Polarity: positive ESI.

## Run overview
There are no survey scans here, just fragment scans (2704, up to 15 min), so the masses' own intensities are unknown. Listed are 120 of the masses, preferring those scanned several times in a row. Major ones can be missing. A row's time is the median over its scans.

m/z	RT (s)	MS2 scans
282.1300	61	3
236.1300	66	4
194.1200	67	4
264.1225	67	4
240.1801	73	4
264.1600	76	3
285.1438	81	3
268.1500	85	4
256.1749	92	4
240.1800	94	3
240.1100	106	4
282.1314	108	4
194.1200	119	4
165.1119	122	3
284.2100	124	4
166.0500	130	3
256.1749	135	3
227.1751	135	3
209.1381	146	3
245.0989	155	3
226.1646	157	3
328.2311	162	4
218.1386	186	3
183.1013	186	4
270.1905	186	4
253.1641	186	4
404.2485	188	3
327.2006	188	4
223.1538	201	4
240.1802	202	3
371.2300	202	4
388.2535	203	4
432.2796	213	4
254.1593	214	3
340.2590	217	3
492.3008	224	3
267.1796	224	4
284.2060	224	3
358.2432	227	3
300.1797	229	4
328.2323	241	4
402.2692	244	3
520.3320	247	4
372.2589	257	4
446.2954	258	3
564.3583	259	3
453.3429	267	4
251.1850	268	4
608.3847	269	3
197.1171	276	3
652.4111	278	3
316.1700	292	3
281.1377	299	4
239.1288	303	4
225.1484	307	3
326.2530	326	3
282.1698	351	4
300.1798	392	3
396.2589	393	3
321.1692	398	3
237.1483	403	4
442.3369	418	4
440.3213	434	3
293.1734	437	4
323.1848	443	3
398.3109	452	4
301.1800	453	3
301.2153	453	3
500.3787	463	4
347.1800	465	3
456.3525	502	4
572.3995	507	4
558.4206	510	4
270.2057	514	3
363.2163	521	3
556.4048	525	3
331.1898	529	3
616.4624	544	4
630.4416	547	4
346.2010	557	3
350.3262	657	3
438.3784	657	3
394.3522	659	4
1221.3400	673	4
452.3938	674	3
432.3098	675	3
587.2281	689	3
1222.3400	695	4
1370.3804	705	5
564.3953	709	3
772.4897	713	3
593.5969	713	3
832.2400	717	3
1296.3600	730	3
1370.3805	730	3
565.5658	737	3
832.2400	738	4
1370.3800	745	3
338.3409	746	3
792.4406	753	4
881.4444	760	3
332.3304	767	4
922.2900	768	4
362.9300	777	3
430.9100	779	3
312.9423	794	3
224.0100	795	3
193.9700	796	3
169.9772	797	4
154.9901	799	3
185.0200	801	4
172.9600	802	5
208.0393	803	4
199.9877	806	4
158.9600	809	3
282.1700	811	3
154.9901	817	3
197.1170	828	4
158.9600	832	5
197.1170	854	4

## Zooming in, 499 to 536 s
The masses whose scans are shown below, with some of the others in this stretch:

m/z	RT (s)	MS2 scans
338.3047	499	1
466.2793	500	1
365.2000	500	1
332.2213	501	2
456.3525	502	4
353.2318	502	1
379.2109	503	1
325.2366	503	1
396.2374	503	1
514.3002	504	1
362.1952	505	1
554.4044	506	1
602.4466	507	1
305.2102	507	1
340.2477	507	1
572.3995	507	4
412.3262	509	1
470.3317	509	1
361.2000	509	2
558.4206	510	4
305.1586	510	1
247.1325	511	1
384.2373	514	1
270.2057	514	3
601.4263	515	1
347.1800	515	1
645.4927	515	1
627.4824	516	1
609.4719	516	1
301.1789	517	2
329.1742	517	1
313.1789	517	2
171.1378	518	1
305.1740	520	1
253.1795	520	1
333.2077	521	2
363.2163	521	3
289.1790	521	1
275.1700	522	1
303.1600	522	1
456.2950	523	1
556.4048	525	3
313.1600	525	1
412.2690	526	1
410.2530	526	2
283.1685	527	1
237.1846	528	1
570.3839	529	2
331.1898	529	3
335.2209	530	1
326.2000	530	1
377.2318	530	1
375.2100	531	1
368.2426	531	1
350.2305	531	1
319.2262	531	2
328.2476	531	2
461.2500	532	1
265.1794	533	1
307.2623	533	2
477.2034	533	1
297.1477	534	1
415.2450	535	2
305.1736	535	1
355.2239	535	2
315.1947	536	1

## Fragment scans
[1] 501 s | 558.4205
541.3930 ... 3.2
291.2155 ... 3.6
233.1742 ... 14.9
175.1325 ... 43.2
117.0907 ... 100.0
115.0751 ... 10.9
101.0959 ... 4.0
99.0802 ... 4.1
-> Tentatively PPG (9), CC(O)COC(C)COC(C)COC(C)COC(C)COC(C)COC(C)COC(C)COC(C)CO (C27H56O10, [M+NH4]+). Class: Organooxygen compounds.
Chance of each structure for C27H56O10 [M+NH4]+: PPG (9), CC(O)COC(C)COC(C)COC(C)COC(C)COC(C)COC(C)COC(C)COC(C)CO: 67%; none of these: 33%
Fragment ions: m/z 99.0802 C6H11O+; m/z 115.0751 C6H11O2+; m/z 117.0907 C6H13O2+; m/z 175.1325 C9H19O3+; m/z 233.1742 C12H25O4+

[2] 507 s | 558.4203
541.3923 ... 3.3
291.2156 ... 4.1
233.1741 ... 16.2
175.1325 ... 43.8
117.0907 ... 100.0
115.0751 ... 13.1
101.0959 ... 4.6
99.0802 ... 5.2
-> Tentatively PPG (9), CC(O)COC(C)COC(C)COC(C)COC(C)COC(C)COC(C)COC(C)COC(C)CO (C27H56O10, [M+NH4]+). Class: Organooxygen compounds.
Chance of each structure for C27H56O10 [M+NH4]+: PPG (9), CC(O)COC(C)COC(C)COC(C)COC(C)COC(C)COC(C)COC(C)COC(C)CO: 67%; none of these: 33%
Fragment ions: m/z 99.0802 C6H11O+; m/z 101.0959 C6H13O+; m/z 115.0751 C6H11O2+; m/z 117.0907 C6H13O2+; m/z 175.1325 C9H19O3+; m/z 233.1741 C12H25O4+; m/z 291.2156 C15H31O5+

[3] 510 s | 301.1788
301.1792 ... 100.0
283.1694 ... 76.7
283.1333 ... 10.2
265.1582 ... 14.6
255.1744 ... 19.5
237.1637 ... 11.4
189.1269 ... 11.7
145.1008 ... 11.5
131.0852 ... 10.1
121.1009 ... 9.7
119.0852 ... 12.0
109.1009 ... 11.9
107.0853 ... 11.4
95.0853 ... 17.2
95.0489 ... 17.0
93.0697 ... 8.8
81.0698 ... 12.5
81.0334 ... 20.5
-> Best ion formula, uncertain: C19H25O3+. A better scan would help confirm this.
Fragment ions: m/z 81.0334 C5H5O+; m/z 81.0698 C6H9+; m/z 93.0697 C7H9+; m/z 95.0489 C6H7O+; m/z 95.0853 C7H11+; m/z 107.0853 C8H11+; m/z 109.1009 C8H13+; m/z 119.0852 C9H11+; m/z 131.0852 C10H11+; m/z 189.1269 C13H17O+; m/z 237.1637 C18H21+; m/z 255.1744 C18H23O+; m/z 265.1582 C19H21O+; m/z 283.1694 C19H23O2+; m/z 301.1792 C19H25O3+ precursor

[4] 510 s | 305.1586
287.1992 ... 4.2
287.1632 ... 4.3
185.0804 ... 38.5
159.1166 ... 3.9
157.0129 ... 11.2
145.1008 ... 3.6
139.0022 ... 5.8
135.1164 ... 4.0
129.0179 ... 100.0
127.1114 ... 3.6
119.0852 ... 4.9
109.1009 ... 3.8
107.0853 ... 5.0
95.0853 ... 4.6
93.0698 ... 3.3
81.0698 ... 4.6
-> Tentatively 1,3-Dibutyl citrate, CCCCOC(=O)CC(O)(CC(=O)OCCCC)C(=O)O or a related isomer (C14H24O7, [M+H]+). Class: Carboxylic acids and derivatives.
Fragment ions: m/z 81.0698 C6H9+; m/z 95.0853 C7H11+; m/z 107.0853 C8H11+; m/z 119.0852 C9H11+; m/z 129.0179 C5H5O4+; m/z 157.0129 C6H5O5+; m/z 185.0804 C9H13O4+

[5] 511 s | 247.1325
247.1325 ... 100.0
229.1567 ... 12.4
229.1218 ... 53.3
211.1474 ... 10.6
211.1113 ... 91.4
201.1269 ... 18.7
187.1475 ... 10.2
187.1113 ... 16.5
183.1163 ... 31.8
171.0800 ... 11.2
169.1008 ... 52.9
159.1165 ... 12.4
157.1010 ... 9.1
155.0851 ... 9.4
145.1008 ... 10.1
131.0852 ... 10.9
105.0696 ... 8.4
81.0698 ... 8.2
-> The ion is C15H19O3+.
Fragment ions: m/z 81.0698 C6H9+; m/z 105.0696 C8H9+; m/z 131.0852 C10H11+; m/z 155.0851 C12H11+; m/z 157.1010 C12H13+; m/z 169.1008 C13H13+; m/z 171.0800 C12H11O+; m/z 183.1163 C14H15+; m/z 187.1113 C13H15O+; m/z 201.1269 C14H17O+; m/z 211.1113 C15H15O+; m/z 229.1218 C15H17O2+; m/z 247.1325 C15H19O3+ precursor

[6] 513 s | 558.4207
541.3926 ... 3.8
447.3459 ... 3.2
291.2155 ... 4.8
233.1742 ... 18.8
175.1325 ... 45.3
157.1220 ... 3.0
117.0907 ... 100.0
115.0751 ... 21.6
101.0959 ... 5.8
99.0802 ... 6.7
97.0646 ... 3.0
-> Tentatively PPG (9), CC(O)COC(C)COC(C)COC(C)COC(C)COC(C)COC(C)COC(C)COC(C)CO (C27H56O10, [M+NH4]+). Class: Organooxygen compounds.
Chance of each structure for C27H56O10 [M+NH4]+: PPG (9), CC(O)COC(C)COC(C)COC(C)COC(C)COC(C)COC(C)COC(C)COC(C)CO: 67%; none of these: 33%
Fragment ions: m/z 99.0802 C6H11O+; m/z 101.0959 C6H13O+; m/z 115.0751 C6H11O2+; m/z 117.0907 C6H13O2+; m/z 175.1325 C9H19O3+; m/z 233.1742 C12H25O4+; m/z 291.2155 C15H31O5+

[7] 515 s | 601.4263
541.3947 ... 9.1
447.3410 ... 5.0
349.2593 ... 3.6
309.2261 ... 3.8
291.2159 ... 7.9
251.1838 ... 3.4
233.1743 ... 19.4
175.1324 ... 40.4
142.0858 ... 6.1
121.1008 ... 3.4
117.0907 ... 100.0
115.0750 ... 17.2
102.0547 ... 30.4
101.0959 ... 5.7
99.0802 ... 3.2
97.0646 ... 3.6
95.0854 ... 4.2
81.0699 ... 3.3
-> Small ions: 142.0858 C7H12NO2+, 117.0907 C6H13O2+, 115.0750 C6H11O2+, 102.0547 C4H8NO2+, 101.0959 C6H13O+. No formula scored well. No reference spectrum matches.

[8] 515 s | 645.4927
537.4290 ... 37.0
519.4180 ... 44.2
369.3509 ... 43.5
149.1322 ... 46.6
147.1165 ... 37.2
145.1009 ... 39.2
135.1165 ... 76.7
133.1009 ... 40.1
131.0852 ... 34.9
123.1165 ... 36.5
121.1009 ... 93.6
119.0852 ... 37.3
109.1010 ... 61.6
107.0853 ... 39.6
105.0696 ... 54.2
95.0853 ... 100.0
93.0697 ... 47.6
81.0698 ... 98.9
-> Best ion formula, uncertain: C36H69O9+. Another ion of the same compound would help confirm this.
Fragment ions: m/z 81.0698 C6H9+; m/z 93.0697 C7H9+; m/z 95.0853 C7H11+; m/z 105.0696 C8H9+; m/z 107.0853 C8H11+; m/z 109.1010 C8H13+; m/z 119.0852 C9H11+; m/z 123.1165 C9H15+; m/z 131.0852 C10H11+; m/z 135.1165 C10H15+; m/z 147.1165 C11H15+; m/z 149.1322 C11H17+

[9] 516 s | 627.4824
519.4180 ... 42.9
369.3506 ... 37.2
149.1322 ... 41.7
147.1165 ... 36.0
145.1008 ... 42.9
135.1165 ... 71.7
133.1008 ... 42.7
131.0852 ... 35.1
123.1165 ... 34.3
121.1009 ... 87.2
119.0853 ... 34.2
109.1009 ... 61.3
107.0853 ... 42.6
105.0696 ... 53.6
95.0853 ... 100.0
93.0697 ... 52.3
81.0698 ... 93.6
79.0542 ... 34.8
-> Ion C36H67O8+, likely [M+H]+ of C36H66O8; structure open.
Fragment ions: m/z 79.0542 C6H7+; m/z 81.0698 C6H9+; m/z 93.0697 C7H9+; m/z 95.0853 C7H11+; m/z 105.0696 C8H9+; m/z 107.0853 C8H11+; m/z 109.1009 C8H13+; m/z 119.0853 C9H11+; m/z 123.1165 C9H15+; m/z 131.0852 C10H11+; m/z 135.1165 C10H15+; m/z 147.1165 C11H15+; m/z 149.1322 C11H17+

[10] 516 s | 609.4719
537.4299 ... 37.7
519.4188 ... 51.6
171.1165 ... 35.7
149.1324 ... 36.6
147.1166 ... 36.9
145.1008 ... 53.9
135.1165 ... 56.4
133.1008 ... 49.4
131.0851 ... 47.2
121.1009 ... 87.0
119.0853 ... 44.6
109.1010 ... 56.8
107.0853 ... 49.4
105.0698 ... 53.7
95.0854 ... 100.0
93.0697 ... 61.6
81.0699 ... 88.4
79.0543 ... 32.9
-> Comes out with scan 9, and together they fit one molecule, C36H66O8, as [M+H]+ there and [M+H-H2O]+ here. So this ion is probably C36H65O7+.
Fragment ions: m/z 79.0543 C6H7+; m/z 81.0699 C6H9+; m/z 93.0697 C7H9+; m/z 95.0854 C7H11+; m/z 105.0698 C8H9+; m/z 107.0853 C8H11+; m/z 109.1010 C8H13+; m/z 119.0853 C9H11+; m/z 131.0851 C10H11+; m/z 135.1165 C10H15+; m/z 147.1166 C11H15+; m/z 149.1324 C11H17+; m/z 171.1165 C13H15+; m/z 519.4188 C36H55O2+; m/z 537.4299 C36H57O3+

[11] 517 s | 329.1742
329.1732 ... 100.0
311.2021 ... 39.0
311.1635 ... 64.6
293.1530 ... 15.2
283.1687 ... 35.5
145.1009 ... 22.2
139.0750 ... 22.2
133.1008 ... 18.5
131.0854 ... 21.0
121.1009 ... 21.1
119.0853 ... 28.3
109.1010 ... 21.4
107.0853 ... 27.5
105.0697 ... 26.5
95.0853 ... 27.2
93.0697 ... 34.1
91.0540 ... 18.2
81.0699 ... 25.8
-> Tentatively Crocetin, CC(C=CC=C(C)C(=O)O)=CC=CC=C(C)C=CC=C(C)C(=O)O or a related isomer (C20H24O4, [M+H]+).
Chance of each structure for C20H24O4 [M+H]+: Crocetin, CC(C=CC=C(C)C(=O)O)=CC=CC=C(C)C=CC=C(C)C(=O)O: 39%; CC(C=CC1=C(C)C(=O)C(O)=CC1(C)C)=CC=CC(C)=CC(=O)O (in silico): 3%; none of these: 58%
Fragment ions: m/z 81.0699 C6H9+; m/z 91.0540 C7H7+; m/z 93.0697 C7H9+; m/z 95.0853 C7H11+; m/z 105.0697 C8H9+; m/z 107.0853 C8H11+; m/z 109.1010 C8H13+; m/z 119.0853 C9H11+; m/z 131.0854 C10H11+; m/z 139.0750 C8H11O2+; m/z 283.1687 C19H23O2+; m/z 293.1530 C20H21O2+; m/z 311.1635 C20H23O3+; m/z 329.1732 C20H25O4+ precursor

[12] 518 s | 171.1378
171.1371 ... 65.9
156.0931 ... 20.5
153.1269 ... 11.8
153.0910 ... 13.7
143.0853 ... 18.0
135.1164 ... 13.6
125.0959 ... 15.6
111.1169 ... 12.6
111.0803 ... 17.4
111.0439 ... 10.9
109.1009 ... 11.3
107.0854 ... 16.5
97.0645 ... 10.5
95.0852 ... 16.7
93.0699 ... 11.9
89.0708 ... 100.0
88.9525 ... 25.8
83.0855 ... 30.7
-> Ion C10H19O2+, likely [M+H]+ of C10H18O2; structure open.

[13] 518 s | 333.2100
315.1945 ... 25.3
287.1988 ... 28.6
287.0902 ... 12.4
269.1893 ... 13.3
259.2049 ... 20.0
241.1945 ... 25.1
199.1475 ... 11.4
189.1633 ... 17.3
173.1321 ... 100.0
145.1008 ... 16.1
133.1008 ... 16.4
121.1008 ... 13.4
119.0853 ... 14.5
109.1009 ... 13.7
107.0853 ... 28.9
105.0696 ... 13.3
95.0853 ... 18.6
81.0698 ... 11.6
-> Small ions: 173.1321 C13H17+, 119.0853 C9H11+, 109.1009 C8H13+, 107.0853 C8H11+, 105.0696 C8H9+, 95.0853 C7H11+, 81.0698 C6H9+. No formula scored well. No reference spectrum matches.

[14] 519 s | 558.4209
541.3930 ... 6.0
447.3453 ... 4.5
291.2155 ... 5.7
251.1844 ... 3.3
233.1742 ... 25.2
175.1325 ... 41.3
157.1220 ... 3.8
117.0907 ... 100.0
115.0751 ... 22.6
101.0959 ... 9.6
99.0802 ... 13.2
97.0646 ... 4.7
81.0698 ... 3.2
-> Tentatively PPG (9), CC(O)COC(C)COC(C)COC(C)COC(C)COC(C)COC(C)COC(C)COC(C)CO (C27H56O10, [M+NH4]+). Class: Organooxygen compounds.
Chance of each structure for C27H56O10 [M+NH4]+: PPG (9), CC(O)COC(C)COC(C)COC(C)COC(C)COC(C)COC(C)COC(C)COC(C)CO: 67%; none of these: 33%
Fragment ions: m/z 97.0646 C6H9O+; m/z 99.0802 C6H11O+; m/z 101.0959 C6H13O+; m/z 115.0751 C6H11O2+; m/z 117.0907 C6H13O2+; m/z 175.1325 C9H19O3+; m/z 233.1742 C12H25O4+; m/z 291.2155 C15H31O5+; m/z 541.3930 C27H57O10+

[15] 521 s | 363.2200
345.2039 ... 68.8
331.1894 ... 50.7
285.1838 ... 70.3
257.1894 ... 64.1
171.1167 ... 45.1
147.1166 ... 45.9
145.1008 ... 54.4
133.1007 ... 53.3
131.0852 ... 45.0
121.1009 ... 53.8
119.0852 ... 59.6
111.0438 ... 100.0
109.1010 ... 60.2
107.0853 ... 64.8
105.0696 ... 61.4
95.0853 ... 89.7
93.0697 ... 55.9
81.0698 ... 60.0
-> Small ions: 171.1167 C13H15+, 147.1166 C11H15+, 131.0852 C10H11+, 119.0852 C9H11+, 111.0438 C6H7O2+, 109.1010 C8H13+, 107.0853 C8H11+, 105.0696 C8H9+, 95.0853 C7H11+, 93.0697 C7H9+, 81.0698 C6H9+. No formula scored well. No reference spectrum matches.

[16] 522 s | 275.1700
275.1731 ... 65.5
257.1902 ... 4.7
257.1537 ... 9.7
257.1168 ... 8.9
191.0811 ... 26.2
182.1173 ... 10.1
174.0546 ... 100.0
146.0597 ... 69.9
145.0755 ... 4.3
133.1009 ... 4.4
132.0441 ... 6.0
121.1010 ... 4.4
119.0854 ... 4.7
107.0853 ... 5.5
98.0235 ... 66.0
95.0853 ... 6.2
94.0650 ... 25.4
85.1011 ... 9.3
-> Small ions: 98.0235 C4H4NO2+, 94.0650 C6H8N+. No formula scored well. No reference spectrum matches.

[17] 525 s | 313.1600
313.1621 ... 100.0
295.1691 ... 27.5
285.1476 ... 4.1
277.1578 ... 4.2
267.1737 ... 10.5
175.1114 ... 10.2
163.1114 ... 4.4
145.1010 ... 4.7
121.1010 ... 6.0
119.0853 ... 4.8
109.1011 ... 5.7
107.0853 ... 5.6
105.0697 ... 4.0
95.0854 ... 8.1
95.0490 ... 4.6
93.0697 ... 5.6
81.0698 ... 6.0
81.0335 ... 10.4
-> Small ions: 163.1114 C11H15O+, 119.0853 C9H11+, 109.1011 C8H13+, 107.0853 C8H11+, 105.0697 C8H9+, 95.0854 C7H11+, 95.0490 C6H7O+, 93.0697 C7H9+, 81.0698 C6H9+, 81.0335 C5H5O+. No formula scored well. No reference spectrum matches.

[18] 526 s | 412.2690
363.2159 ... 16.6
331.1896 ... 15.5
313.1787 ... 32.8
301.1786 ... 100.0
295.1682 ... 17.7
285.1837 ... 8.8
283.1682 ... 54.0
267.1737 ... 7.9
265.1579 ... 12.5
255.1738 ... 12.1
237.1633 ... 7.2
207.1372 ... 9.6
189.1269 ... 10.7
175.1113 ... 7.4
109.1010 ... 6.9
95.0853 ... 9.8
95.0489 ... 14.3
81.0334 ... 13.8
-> Ion C22H38NO6+, likely [M+NH4]+ of C22H34O6; structure open.
Fragment ions: m/z 81.0334 C5H5O+; m/z 95.0489 C6H7O+; m/z 95.0853 C7H11+; m/z 109.1010 C8H13+; m/z 175.1113 C12H15O+; m/z 189.1269 C13H17O+; m/z 207.1372 C13H19O2+; m/z 265.1579 C19H21O+; m/z 267.1737 C19H23O+; m/z 283.1682 C19H23O2+; m/z 285.1837 C19H25O2+; m/z 295.1682 C20H23O2+; m/z 301.1786 C19H25O3+; m/z 313.1787 C20H25O3+; m/z 331.1896 C20H27O4+; m/z 363.2159 C21H31O5+

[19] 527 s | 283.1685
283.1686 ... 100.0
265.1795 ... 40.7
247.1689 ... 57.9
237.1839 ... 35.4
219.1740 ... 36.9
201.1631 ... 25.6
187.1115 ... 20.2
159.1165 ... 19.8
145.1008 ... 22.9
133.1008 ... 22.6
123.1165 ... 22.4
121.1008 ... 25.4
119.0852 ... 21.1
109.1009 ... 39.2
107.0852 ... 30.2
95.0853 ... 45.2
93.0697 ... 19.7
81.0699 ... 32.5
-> Best ion formula, uncertain: C19H23O2+.
Fragment ions: m/z 81.0699 C6H9+; m/z 93.0697 C7H9+; m/z 95.0853 C7H11+; m/z 107.0852 C8H11+; m/z 109.1009 C8H13+; m/z 119.0852 C9H11+; m/z 123.1165 C9H15+; m/z 187.1115 C13H15O+; m/z 201.1631 C15H21+; m/z 283.1686 C19H23O2+ precursor

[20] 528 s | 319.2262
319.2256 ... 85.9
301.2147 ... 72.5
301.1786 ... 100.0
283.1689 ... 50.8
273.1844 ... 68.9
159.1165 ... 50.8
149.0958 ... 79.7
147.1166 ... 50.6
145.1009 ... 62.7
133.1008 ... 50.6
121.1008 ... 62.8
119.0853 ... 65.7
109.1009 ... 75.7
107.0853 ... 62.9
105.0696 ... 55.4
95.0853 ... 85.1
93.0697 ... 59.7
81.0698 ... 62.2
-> The ion is C20H31O3+.
Fragment ions: m/z 81.0698 C6H9+; m/z 93.0697 C7H9+; m/z 95.0853 C7H11+; m/z 105.0696 C8H9+; m/z 107.0853 C8H11+; m/z 109.1009 C8H13+; m/z 119.0853 C9H11+; m/z 147.1166 C11H15+; m/z 149.0958 C10H13O+; m/z 273.1844 C18H25O2+; m/z 301.2147 C20H29O2+; m/z 319.2256 C20H31O3+ precursor

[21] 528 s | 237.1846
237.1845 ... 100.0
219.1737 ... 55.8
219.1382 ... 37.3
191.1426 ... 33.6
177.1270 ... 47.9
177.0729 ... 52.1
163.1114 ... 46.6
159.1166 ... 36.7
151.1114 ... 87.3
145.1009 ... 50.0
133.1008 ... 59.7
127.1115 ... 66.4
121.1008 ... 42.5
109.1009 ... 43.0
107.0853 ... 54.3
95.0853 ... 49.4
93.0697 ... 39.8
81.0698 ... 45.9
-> The ion is C15H25O2+.
Fragment ions: m/z 81.0698 C6H9+; m/z 93.0697 C7H9+; m/z 95.0853 C7H11+; m/z 107.0853 C8H11+; m/z 109.1009 C8H13+; m/z 127.1115 C8H15O+; m/z 151.1114 C10H15O+; m/z 163.1114 C11H15O+; m/z 177.1270 C12H17O+; m/z 191.1426 C13H19O+; m/z 219.1737 C15H23O+; m/z 237.1845 C15H25O2+ precursor

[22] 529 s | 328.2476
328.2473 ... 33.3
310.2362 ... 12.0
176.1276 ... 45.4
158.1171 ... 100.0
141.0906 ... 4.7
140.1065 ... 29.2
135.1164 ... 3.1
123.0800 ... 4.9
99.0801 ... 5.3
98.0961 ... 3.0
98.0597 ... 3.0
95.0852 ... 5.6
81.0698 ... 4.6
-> Level 3: C18H33NO4 | [M+H]+ | C1(=O)CCCCCCCC(C)OC(=O)CC(O)C(CC(C)C)N1 or isomer.
Fragment ions: m/z 123.0800 C8H11O+; m/z 135.1164 C10H15+; m/z 140.1065 C8H14NO+; m/z 158.1171 C8H16NO2+; m/z 176.1276 C8H18NO3+; m/z 310.2362 C18H32NO3+; m/z 328.2473 C18H34NO4+ precursor

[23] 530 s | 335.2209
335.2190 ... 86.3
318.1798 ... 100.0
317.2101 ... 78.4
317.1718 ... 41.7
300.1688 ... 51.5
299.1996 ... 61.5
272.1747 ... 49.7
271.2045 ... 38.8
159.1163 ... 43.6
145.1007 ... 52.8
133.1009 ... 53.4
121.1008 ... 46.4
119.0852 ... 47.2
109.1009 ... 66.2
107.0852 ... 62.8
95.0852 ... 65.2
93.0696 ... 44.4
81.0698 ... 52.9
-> The ion is C20H31O4+.
Fragment ions: m/z 81.0698 C6H9+; m/z 93.0696 C7H9+; m/z 95.0852 C7H11+; m/z 107.0852 C8H11+; m/z 109.1009 C8H13+; m/z 119.0852 C9H11+; m/z 271.2045 C19H27O+; m/z 299.1996 C20H27O2+; m/z 317.2101 C20H29O3+; m/z 335.2190 C20H31O4+ precursor

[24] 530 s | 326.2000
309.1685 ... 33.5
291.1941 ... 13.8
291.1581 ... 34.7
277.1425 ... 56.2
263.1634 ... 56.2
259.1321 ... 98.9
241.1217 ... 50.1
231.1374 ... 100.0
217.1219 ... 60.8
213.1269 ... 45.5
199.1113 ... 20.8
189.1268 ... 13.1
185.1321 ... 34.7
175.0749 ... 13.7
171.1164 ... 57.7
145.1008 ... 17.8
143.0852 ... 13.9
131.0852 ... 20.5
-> Likely calcium adduct ion: CaC16H32NO3+.

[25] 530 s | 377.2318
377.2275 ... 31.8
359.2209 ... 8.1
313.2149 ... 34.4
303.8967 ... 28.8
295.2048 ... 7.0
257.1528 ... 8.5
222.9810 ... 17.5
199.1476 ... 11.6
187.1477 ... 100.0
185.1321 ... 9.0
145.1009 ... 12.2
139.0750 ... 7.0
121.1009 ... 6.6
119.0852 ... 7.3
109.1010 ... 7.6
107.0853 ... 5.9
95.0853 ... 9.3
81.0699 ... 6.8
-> The ion is C22H33O5+.
Fragment ions: m/z 81.0699 C6H9+; m/z 95.0853 C7H11+; m/z 107.0853 C8H11+; m/z 109.1010 C8H13+; m/z 119.0852 C9H11+; m/z 139.0750 C8H11O2+; m/z 185.1321 C14H17+; m/z 187.1477 C14H19+; m/z 199.1476 C15H19+; m/z 257.1528 C17H21O2+; m/z 295.2048 C21H27O+; m/z 313.2149 C21H29O2+; m/z 359.2209 C22H31O4+; m/z 377.2275 C22H33O5+ precursor

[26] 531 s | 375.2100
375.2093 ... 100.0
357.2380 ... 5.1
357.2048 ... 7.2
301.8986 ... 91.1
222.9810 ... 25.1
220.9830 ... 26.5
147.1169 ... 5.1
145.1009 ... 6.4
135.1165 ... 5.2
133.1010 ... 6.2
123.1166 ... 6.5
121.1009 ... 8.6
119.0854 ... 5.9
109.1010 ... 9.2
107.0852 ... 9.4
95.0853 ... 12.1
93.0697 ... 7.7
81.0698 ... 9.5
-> Small ions: 147.1169 C11H15+, 135.1165 C10H15+, 123.1166 C9H15+, 119.0854 C9H11+, 109.1010 C8H13+, 107.0852 C8H11+, 95.0853 C7H11+, 93.0697 C7H9+, 81.0698 C6H9+. No formula scored well. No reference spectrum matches.

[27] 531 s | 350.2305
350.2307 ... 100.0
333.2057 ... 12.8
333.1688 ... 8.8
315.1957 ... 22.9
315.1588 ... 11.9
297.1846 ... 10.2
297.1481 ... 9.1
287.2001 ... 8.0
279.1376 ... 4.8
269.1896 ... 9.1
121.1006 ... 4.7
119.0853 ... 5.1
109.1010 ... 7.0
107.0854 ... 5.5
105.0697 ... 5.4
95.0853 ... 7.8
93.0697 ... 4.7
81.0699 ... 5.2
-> Elutes with scan 22, and the two masses fit one molecule, C18H33NO4, as [M+H]+ there and [M+Na]+ here. From this scan alone: Ion C20H32NO4+, likely [M+NH4]+ of C20H28O4; structure open.
Fragment ions: m/z 81.0699 C6H9+; m/z 93.0697 C7H9+; m/z 95.0853 C7H11+; m/z 105.0697 C8H9+; m/z 107.0854 C8H11+; m/z 109.1010 C8H13+; m/z 119.0853 C9H11+; m/z 269.1896 C19H25O+; m/z 287.2001 C19H27O2+; m/z 297.1846 C20H25O2+; m/z 315.1957 C20H27O3+; m/z 333.2057 C20H29O4+; m/z 350.2307 C20H32NO4+ precursor

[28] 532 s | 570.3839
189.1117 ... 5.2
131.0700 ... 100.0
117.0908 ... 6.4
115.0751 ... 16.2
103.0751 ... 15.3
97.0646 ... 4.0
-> Candidate ion formulas, none certain: C27H56NO11+, score 0.59. If right, neutral C27H52O11, [M+NH4]+. Assuming C27H56NO11+: assigned product ions: 189.1117 C9H17O4+, 131.0700 C6H11O3+, 117.0908 C6H13O2+, 115.0751 C6H11O2+, 103.0751 C5H11O2+, 97.0646 C6H9O+. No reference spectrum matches.

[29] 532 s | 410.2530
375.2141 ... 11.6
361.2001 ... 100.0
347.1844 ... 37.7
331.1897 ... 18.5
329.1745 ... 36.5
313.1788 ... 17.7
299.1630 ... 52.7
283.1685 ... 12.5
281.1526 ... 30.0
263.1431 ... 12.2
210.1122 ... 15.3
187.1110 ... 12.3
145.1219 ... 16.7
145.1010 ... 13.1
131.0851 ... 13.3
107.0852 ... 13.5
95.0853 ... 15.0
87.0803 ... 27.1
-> Ion C22H36NO6+, likely [M+NH4]+ of C22H32O6; structure open.
Fragment ions: m/z 87.0803 C5H11O+; m/z 95.0853 C7H11+; m/z 107.0852 C8H11+; m/z 131.0851 C10H11+; m/z 145.1219 C8H17O2+; m/z 187.1110 C13H15O+; m/z 210.1122 C11H16NO3+; m/z 263.1431 C19H19O+; m/z 281.1526 C19H21O2+; m/z 283.1685 C19H23O2+; m/z 299.1630 C19H23O3+; m/z 313.1788 C20H25O3+; m/z 329.1745 C20H25O4+; m/z 331.1897 C20H27O4+; m/z 347.1844 C20H27O5+; m/z 361.2001 C21H29O5+

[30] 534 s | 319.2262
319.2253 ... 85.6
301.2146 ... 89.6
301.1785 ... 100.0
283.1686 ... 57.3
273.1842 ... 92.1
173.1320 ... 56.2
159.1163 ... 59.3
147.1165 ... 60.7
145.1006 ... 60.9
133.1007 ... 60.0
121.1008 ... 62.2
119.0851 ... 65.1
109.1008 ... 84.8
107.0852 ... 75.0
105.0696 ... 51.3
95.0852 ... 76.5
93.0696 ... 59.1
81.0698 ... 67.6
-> Ion C20H31O3+, likely [M+H]+ of C20H30O3; structure open.
Fragment ions: m/z 81.0698 C6H9+; m/z 93.0696 C7H9+; m/z 95.0852 C7H11+; m/z 105.0696 C8H9+; m/z 107.0852 C8H11+; m/z 109.1008 C8H13+; m/z 119.0851 C9H11+; m/z 147.1165 C11H15+; m/z 173.1320 C13H17+; m/z 273.1842 C18H25O2+; m/z 301.2146 C20H29O2+; m/z 319.2253 C20H31O3+ precursor

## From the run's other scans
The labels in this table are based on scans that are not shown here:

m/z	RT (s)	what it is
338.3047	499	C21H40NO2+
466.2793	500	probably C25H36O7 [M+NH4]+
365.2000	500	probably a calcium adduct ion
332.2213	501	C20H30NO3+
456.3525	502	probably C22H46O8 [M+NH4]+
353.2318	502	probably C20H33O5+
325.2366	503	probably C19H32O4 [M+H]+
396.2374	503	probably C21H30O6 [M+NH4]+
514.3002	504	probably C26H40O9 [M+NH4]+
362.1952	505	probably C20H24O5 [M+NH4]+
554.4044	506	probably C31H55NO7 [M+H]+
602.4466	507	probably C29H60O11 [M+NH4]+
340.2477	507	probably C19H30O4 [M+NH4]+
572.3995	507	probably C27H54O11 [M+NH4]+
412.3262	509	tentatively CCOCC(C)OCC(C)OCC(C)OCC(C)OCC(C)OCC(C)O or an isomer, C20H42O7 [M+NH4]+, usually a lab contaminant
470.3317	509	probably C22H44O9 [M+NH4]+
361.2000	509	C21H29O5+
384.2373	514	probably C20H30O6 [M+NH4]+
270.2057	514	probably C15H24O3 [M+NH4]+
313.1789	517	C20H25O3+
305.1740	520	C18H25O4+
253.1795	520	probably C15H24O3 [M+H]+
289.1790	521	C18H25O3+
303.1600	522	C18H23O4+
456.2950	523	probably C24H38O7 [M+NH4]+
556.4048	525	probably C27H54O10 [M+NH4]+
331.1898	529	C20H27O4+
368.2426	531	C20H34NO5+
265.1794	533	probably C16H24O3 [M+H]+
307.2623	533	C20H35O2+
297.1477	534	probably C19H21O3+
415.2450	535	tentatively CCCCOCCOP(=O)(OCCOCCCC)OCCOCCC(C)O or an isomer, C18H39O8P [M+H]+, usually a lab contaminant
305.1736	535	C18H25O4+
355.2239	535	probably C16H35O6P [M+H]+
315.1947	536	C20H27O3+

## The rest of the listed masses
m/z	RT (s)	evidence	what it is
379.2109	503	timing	probably [M+H]+ of the molecule that gives 396.2374 (C21H30O6)
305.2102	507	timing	probably [M+H-H2O]+ of the molecule that gives 340.2477 (C19H30O4)
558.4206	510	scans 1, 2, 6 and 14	tentatively PPG (9), C27H56O10 [M+NH4]+, usually a lab contaminant
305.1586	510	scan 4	tentatively 1,3-Dibutyl citrate or an isomer, C14H24O7 [M+H]+, usually a lab contaminant
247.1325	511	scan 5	C15H19O3+
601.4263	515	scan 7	no label
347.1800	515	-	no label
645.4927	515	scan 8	tentatively C36H69O9+
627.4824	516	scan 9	probably C36H66O8 [M+H]+
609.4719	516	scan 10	tentatively C36H65O7+
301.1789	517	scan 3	tentatively C19H25O3+
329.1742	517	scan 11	tentatively Crocetin or an isomer, C20H24O4 [M+H]+
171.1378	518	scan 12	probably C10H18O2 [M+H]+
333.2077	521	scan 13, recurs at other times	no label (perhaps background, or a peak's tail)
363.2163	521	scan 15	no label
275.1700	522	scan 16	no label
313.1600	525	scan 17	no label
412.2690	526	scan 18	probably C22H34O6 [M+NH4]+
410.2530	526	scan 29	probably C22H32O6 [M+NH4]+
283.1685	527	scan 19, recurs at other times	tentatively C19H23O2+ (perhaps background, or a peak's tail)
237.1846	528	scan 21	C15H25O2+
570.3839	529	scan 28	no label
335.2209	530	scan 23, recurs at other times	C20H31O4+ (perhaps background, or a peak's tail)
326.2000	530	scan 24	probably a calcium adduct ion
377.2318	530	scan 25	C22H33O5+
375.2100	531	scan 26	no label
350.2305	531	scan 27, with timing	probably C20H28O4 [M+NH4]+, though it may just be [M+Na]+ of the molecule that gives 328.2476 (tentatively CC(C)CC1NC(=O)CCCCCCCC(C)OC(=O)CC1O or an isomer)
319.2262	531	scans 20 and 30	probably C20H30O3 [M+H]+
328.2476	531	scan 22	tentatively CC(C)CC1NC(=O)CCCCCCCC(C)OC(=O)CC1O or an isomer, C18H33NO4 [M+H]+
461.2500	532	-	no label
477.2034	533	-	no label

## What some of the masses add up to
- At 503 s, 2 masses probably come from one molecule, C21H30O6: 396.2374 [M+NH4]+ and 379.2109 [M+H]+.
- At 507 s, 2 masses probably come from one molecule, C19H30O4: 340.2477 [M+NH4]+ and 305.2102 [M+H-H2O]+.